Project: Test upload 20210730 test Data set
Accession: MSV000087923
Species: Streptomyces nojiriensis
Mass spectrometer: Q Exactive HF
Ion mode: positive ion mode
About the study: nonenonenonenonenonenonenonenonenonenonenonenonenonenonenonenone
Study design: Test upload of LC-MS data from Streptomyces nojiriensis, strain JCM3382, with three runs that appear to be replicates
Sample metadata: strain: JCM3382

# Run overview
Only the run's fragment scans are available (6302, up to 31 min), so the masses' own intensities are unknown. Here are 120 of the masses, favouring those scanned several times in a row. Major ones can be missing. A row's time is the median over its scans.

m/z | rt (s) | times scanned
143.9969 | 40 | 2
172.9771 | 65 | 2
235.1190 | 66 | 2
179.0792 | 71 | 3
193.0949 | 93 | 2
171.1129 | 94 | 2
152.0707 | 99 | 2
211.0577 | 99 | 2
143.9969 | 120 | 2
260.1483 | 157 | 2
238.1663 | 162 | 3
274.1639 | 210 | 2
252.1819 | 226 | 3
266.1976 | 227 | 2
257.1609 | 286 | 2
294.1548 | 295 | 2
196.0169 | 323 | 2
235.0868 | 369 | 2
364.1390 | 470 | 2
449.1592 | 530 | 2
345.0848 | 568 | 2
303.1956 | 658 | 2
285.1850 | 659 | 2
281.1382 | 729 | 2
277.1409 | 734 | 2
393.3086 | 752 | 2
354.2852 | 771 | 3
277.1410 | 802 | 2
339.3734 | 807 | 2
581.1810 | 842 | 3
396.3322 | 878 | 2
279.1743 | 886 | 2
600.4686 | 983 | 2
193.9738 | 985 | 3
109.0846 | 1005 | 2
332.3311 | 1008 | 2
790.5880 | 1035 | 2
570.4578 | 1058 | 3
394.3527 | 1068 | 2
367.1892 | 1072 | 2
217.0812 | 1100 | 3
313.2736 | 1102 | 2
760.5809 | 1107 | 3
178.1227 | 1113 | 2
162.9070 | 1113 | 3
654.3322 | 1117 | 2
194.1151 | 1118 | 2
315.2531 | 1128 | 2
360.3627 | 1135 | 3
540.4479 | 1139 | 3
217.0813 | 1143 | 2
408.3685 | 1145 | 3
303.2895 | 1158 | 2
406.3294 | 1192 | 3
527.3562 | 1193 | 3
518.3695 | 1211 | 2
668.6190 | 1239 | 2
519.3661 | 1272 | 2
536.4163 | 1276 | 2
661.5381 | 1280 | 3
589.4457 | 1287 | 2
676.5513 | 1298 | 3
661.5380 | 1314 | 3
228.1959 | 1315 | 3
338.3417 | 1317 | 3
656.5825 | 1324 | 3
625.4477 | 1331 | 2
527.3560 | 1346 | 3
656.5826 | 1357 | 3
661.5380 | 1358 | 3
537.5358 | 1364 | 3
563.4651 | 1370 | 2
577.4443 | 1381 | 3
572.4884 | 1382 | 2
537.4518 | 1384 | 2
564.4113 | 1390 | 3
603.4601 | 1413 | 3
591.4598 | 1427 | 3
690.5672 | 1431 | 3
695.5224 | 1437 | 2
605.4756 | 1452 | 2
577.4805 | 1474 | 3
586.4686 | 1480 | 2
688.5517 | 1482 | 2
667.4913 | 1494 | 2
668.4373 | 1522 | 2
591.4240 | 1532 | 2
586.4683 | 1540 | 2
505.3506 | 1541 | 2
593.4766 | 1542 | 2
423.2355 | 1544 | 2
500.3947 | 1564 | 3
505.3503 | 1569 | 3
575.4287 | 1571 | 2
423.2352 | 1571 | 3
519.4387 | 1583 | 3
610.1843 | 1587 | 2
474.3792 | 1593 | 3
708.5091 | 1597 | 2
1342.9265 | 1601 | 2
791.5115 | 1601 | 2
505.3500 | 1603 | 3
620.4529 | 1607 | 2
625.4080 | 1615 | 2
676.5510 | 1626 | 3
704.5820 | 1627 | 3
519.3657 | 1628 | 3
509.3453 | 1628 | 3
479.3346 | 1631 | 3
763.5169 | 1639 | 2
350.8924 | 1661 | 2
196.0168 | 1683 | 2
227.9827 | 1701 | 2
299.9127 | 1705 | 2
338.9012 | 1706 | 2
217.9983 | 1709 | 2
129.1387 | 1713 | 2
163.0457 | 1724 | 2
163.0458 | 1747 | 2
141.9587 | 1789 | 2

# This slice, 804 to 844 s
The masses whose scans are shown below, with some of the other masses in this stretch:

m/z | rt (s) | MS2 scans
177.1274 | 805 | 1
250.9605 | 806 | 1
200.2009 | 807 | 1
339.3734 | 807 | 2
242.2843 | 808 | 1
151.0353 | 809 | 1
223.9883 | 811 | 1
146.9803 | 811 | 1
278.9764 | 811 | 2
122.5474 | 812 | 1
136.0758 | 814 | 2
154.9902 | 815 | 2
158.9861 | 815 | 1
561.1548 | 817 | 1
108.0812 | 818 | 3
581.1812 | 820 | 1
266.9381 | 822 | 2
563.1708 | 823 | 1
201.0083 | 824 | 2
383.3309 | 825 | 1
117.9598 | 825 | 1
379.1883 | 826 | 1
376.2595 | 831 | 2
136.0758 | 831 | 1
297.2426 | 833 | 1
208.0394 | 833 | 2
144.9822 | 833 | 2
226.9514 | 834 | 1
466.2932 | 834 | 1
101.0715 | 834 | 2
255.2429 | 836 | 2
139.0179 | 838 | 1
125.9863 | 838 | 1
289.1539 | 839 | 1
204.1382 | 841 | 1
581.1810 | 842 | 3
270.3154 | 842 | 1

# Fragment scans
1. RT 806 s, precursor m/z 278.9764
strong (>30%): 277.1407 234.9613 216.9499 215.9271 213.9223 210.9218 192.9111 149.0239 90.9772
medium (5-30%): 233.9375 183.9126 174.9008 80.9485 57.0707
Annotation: Likely inorganic or metal-containing ion. Estimated probability 0.80.

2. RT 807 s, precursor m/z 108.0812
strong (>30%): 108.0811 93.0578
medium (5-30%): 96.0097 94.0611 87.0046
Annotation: Likely N-Methylaniline, CNc1ccccc1 or a close isomer (C7H9N, [M+H]+). Estimated probability 0.83.
Structure candidates for C7H9N [M+H]+, most likely first:
N-Methylaniline, CNc1ccccc1 (0.29)
none of these (0.71)
Fragment ions:
108.0811 C7H10N+ (precursor)
93.0578 C6H7N+•

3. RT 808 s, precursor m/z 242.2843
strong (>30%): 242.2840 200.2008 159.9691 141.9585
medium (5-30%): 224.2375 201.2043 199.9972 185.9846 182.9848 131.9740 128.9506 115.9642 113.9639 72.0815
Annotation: Likely inorganic or metal-containing ion. Estimated probability 0.80.

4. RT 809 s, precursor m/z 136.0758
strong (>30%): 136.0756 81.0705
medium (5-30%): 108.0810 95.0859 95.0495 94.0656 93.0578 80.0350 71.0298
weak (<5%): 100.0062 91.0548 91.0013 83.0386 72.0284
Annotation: Ion formula C8H10NO+; adduct and structure open. Estimated probability 0.96.
Fragment ions:
136.0756 C8H10NO+ (precursor)
108.0810 C7H10N+ (CO lost)
95.0495 C6H7O+ (C2H3N lost)
94.0656 C6H8N+ (C2H2O lost)
93.0578 C6H7N+•
91.0548 C7H7+ (CH3NO lost)
81.0705 C6H9+ (C2HNO lost)

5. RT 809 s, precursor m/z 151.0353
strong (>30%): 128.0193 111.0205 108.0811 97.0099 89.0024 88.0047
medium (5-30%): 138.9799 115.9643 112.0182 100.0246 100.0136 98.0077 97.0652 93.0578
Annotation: No formula scored well. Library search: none.

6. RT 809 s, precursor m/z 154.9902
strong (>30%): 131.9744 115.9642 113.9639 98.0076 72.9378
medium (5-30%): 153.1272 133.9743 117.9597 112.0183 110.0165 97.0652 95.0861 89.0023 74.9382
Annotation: Likely inorganic or metal-containing ion. Estimated probability 0.80.

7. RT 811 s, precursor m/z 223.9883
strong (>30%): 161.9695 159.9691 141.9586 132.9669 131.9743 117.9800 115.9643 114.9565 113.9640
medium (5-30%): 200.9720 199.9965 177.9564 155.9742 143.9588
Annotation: Likely inorganic or metal-containing ion. Estimated probability 0.80.

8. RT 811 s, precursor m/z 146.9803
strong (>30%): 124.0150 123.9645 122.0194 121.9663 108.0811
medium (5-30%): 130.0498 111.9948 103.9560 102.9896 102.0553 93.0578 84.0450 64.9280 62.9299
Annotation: Losses from the precursor: CO2 to 102.9896. No formula scored well. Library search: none.

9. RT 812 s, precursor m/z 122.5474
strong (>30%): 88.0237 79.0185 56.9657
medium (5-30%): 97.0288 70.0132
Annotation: No formula scored well. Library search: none.

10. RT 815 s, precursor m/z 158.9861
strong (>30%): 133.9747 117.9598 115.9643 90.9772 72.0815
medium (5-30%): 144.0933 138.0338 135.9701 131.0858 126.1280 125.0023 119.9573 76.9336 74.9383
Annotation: No formula scored well. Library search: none.

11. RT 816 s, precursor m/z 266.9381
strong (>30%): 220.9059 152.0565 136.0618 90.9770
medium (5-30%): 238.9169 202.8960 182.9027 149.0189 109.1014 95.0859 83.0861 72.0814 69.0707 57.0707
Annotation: No formula scored well. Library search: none.

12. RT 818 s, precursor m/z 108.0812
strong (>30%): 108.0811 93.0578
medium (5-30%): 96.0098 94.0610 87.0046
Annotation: Likely N-Methylaniline, CNc1ccccc1 or a close isomer (C7H9N, [M+H]+). Estimated probability 0.83. Class: Organonitrogen compounds.
Structure candidates for C7H9N [M+H]+, most likely first:
N-Methylaniline, CNc1ccccc1 (0.29)
none of these (0.71)
Fragment ions:
108.0811 C7H10N+ (precursor)
93.0578 C6H7N+•

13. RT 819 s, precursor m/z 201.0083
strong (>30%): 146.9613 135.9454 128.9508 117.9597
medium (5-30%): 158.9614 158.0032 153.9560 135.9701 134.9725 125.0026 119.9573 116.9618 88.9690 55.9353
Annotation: Likely inorganic or metal-containing ion. Estimated probability 0.80.

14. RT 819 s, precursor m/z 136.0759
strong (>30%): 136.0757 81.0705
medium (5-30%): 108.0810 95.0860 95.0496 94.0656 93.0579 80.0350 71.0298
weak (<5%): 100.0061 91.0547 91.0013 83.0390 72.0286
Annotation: Ion formula C8H10NO+; adduct and structure open. Estimated probability 0.96.
Fragment ions:
136.0757 C8H10NO+ (precursor)
108.0810 C7H10N+ (CO lost)
95.0496 C6H7O+ (C2H3N lost)
94.0656 C6H8N+ (C2H2O lost)
93.0579 C6H7N+•
91.0547 C7H7+ (CH3NO lost)
81.0705 C6H9+ (C2HNO lost)

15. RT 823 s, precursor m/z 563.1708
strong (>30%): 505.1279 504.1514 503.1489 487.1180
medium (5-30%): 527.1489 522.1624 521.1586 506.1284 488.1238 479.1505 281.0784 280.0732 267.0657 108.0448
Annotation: Best ion formula, uncertain: C34H27O8+. Estimated probability 0.83.
Fragment ions:
527.1489 C34H23O6+ (2 H2O lost)
505.1279 C31H21O7+ (C3H6O lost)
503.1489 C32H23O6+ (C2H4O2 lost)
487.1180 C31H19O6+ (C3H8O2 lost)
479.1505 C30H23O6+ (C4H4O2 lost)
267.0657 C16H11O4+

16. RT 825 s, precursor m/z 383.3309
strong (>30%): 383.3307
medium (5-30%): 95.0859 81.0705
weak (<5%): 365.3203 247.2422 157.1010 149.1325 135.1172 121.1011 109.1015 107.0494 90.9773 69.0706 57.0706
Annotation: Tentatively 3,5-cholestadien-7-one, CC(C)CCCC(C)C1CCC2C3C(=O)C=C4C=CCCC4(C)C3CCC12C or a related isomer (C27H42O, [M+H]+). Estimated probability 0.51. Class: Steroids and steroid derivatives.
Structure candidates for C27H42O [M+H]+, most likely first:
3,5-cholestadien-7-one, CC(C)CCCC(C)C1CCC2C3C(=O)C=C4C=CCCC4(C)C3CCC12C (0.23)
CC(C)CCCC(C)C1CCC2C3=CC=C4CC(=O)CCC4(C)C3CCC21C (0.20)
CC(C)CCCC(C)C1CCC2C3=CC(=O)C4CC=CCC4(C)C3CCC21C (0.06)
none of these (0.51)
Fragment ions:
383.3307 C27H43O+ (precursor)
365.3203 C27H41+ (H2O lost)
247.2422 C18H31+
157.1010 C12H13+
149.1325 C11H17+
135.1172 C10H15+
121.1011 C9H13+
109.1015 C8H13+
107.0494 C7H7O+
95.0859 C7H11+
81.0705 C6H9+
69.0706 C5H9+
57.0706 C4H9+

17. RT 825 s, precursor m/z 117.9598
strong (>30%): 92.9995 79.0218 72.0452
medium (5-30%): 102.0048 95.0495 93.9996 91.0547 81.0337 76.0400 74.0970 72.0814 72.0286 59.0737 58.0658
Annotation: No formula scored well. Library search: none.

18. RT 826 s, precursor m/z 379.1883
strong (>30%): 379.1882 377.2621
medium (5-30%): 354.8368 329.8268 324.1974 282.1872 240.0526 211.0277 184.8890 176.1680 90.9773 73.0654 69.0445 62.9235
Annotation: By mass alone: 73.0654 C4H9O+, 69.0445 C3H5N2+. No formula scored well. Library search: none.

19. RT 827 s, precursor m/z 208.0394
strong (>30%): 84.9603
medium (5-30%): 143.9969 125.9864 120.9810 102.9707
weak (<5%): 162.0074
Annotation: Probably not a sample metabolite as such: calcium adduct ion, CaC7H10N3O2+. Estimated probability 0.80.

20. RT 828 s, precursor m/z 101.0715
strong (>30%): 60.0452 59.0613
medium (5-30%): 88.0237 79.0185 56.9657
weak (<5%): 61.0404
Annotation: Losses from the precursor: C2H2O to 59.0613. No formula scored well. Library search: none.

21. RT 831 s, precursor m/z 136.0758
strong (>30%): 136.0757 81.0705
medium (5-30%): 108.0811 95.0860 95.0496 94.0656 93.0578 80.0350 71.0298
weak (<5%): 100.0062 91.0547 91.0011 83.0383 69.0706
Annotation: Ion formula C8H10NO+; adduct and structure open. Estimated probability 0.96.
Fragment ions:
136.0757 C8H10NO+ (precursor)
108.0811 C7H10N+ (CO lost)
95.0496 C6H7O+ (C2H3N lost)
94.0656 C6H8N+ (C2H2O lost)
93.0578 C6H7N+•
91.0547 C7H7+ (CH3NO lost)
81.0705 C6H9+ (C2HNO lost)
69.0706 C5H9+ (C3HNO lost)

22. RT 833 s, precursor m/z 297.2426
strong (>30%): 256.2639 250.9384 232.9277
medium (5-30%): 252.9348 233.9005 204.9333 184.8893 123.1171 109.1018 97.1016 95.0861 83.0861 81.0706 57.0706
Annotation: Ion formula C18H33O3+; adduct and structure open. Much of the strong signal is not assigned to this ion.

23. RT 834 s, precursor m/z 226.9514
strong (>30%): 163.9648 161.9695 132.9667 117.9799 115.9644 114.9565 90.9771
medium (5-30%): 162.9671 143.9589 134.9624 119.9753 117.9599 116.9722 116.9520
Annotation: Likely salt cluster ion. Estimated probability 0.80.

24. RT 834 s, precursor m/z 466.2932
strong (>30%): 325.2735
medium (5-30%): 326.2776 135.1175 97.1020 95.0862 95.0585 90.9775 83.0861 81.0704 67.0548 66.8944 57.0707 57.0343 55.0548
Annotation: Fragments are those of a lysophosphatidylethanolamine. Mass fits LPE 17:1, C22H44NO7P, as [M+H]+.
Fragment ions:
325.2735 C20H37O3+
135.1175 C10H15+
97.1020 C7H13+
95.0862 C7H11+
83.0861 C6H11+
81.0704 C6H9+
67.0548 C5H7+
57.0707 C4H9+
57.0343 C3H5O+
55.0548 C4H7+

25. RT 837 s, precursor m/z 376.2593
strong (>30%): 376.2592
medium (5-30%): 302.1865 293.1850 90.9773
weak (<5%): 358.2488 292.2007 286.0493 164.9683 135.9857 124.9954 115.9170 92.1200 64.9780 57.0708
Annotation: Best ion formula, uncertain: C21H34N3O3+. The call may need more than this one scan.

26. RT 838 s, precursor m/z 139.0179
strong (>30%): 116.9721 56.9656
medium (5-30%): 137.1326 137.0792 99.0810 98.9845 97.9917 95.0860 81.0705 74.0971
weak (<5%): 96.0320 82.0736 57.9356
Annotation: No formula scored well. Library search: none.

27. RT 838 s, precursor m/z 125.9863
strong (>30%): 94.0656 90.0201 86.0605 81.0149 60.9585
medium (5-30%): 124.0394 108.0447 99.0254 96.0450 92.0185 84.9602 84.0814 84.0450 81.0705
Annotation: No formula scored well. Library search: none.

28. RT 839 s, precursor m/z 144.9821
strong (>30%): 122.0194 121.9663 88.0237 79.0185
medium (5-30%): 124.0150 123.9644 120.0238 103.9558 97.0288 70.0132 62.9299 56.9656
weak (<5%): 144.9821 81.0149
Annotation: No formula scored well. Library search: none.

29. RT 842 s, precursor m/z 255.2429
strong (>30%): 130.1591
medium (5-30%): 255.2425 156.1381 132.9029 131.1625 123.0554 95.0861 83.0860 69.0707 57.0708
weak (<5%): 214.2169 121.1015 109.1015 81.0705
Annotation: By mass alone: 130.1591 C8H20N+, 95.0861 C7H11+, 83.0860 C6H11+. Ranked ion formulas (unconfirmed): C15H31N2O+ 0.29. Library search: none.

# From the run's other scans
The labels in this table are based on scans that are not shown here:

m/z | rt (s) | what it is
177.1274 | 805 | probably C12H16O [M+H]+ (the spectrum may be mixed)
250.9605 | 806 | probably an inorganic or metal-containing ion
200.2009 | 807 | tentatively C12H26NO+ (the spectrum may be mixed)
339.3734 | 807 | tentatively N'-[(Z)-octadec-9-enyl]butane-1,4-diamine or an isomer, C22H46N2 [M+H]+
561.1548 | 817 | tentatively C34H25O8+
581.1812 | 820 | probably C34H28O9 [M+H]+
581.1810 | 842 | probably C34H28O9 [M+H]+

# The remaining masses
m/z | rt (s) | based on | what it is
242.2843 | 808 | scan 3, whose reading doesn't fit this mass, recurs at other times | unassigned (perhaps background, or a peak's tail)
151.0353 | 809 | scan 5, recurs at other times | unassigned (perhaps background, or a peak's tail)
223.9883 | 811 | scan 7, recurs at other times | probably an inorganic or metal-containing ion (perhaps background, or a peak's tail)
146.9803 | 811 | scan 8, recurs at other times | unassigned (perhaps background, or a peak's tail)
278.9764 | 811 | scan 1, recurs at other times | probably an inorganic or metal-containing ion (perhaps background, or a peak's tail)
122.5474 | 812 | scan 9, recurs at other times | unassigned (perhaps background, or a peak's tail)
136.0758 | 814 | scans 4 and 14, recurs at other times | C8H10NO+ (perhaps background, or a peak's tail)
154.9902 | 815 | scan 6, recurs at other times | probably an inorganic or metal-containing ion (perhaps background, or a peak's tail)
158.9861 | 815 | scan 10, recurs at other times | unassigned (perhaps background, or a peak's tail)
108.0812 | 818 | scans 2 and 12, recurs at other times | likely N-Methylaniline or an isomer, C7H9N [M+H]+ (perhaps background, or a peak's tail)
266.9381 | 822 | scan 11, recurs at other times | unassigned (perhaps background, or a peak's tail)
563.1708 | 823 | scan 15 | tentatively C34H27O8+
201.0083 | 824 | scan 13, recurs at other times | probably an inorganic or metal-containing ion (perhaps background, or a peak's tail)
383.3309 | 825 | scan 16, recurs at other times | tentatively 3,5-cholestadien-7-one or an isomer, C27H42O [M+H]+ (perhaps background, or a peak's tail)
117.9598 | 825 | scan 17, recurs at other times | unassigned (perhaps background, or a peak's tail)
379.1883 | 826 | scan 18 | unassigned
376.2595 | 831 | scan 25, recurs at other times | tentatively C21H34N3O3+ (perhaps background, or a peak's tail)
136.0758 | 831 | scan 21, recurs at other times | C8H10NO+ (perhaps background, or a peak's tail)
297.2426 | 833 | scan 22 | probably C18H33O3+ (the spectrum may be mixed)
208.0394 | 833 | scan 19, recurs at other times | probably a calcium adduct ion (perhaps background, or a peak's tail)
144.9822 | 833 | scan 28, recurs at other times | unassigned (perhaps background, or a peak's tail)
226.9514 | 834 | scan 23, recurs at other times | probably a salt cluster ion (perhaps background, or a peak's tail)
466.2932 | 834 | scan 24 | LPE 17:1, C22H44NO7P [M+H]+
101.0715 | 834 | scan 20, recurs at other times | unassigned (perhaps background, or a peak's tail)
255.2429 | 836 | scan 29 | unassigned
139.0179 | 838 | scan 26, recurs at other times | unassigned (perhaps background, or a peak's tail)
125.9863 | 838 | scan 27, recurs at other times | unassigned (perhaps background, or a peak's tail)
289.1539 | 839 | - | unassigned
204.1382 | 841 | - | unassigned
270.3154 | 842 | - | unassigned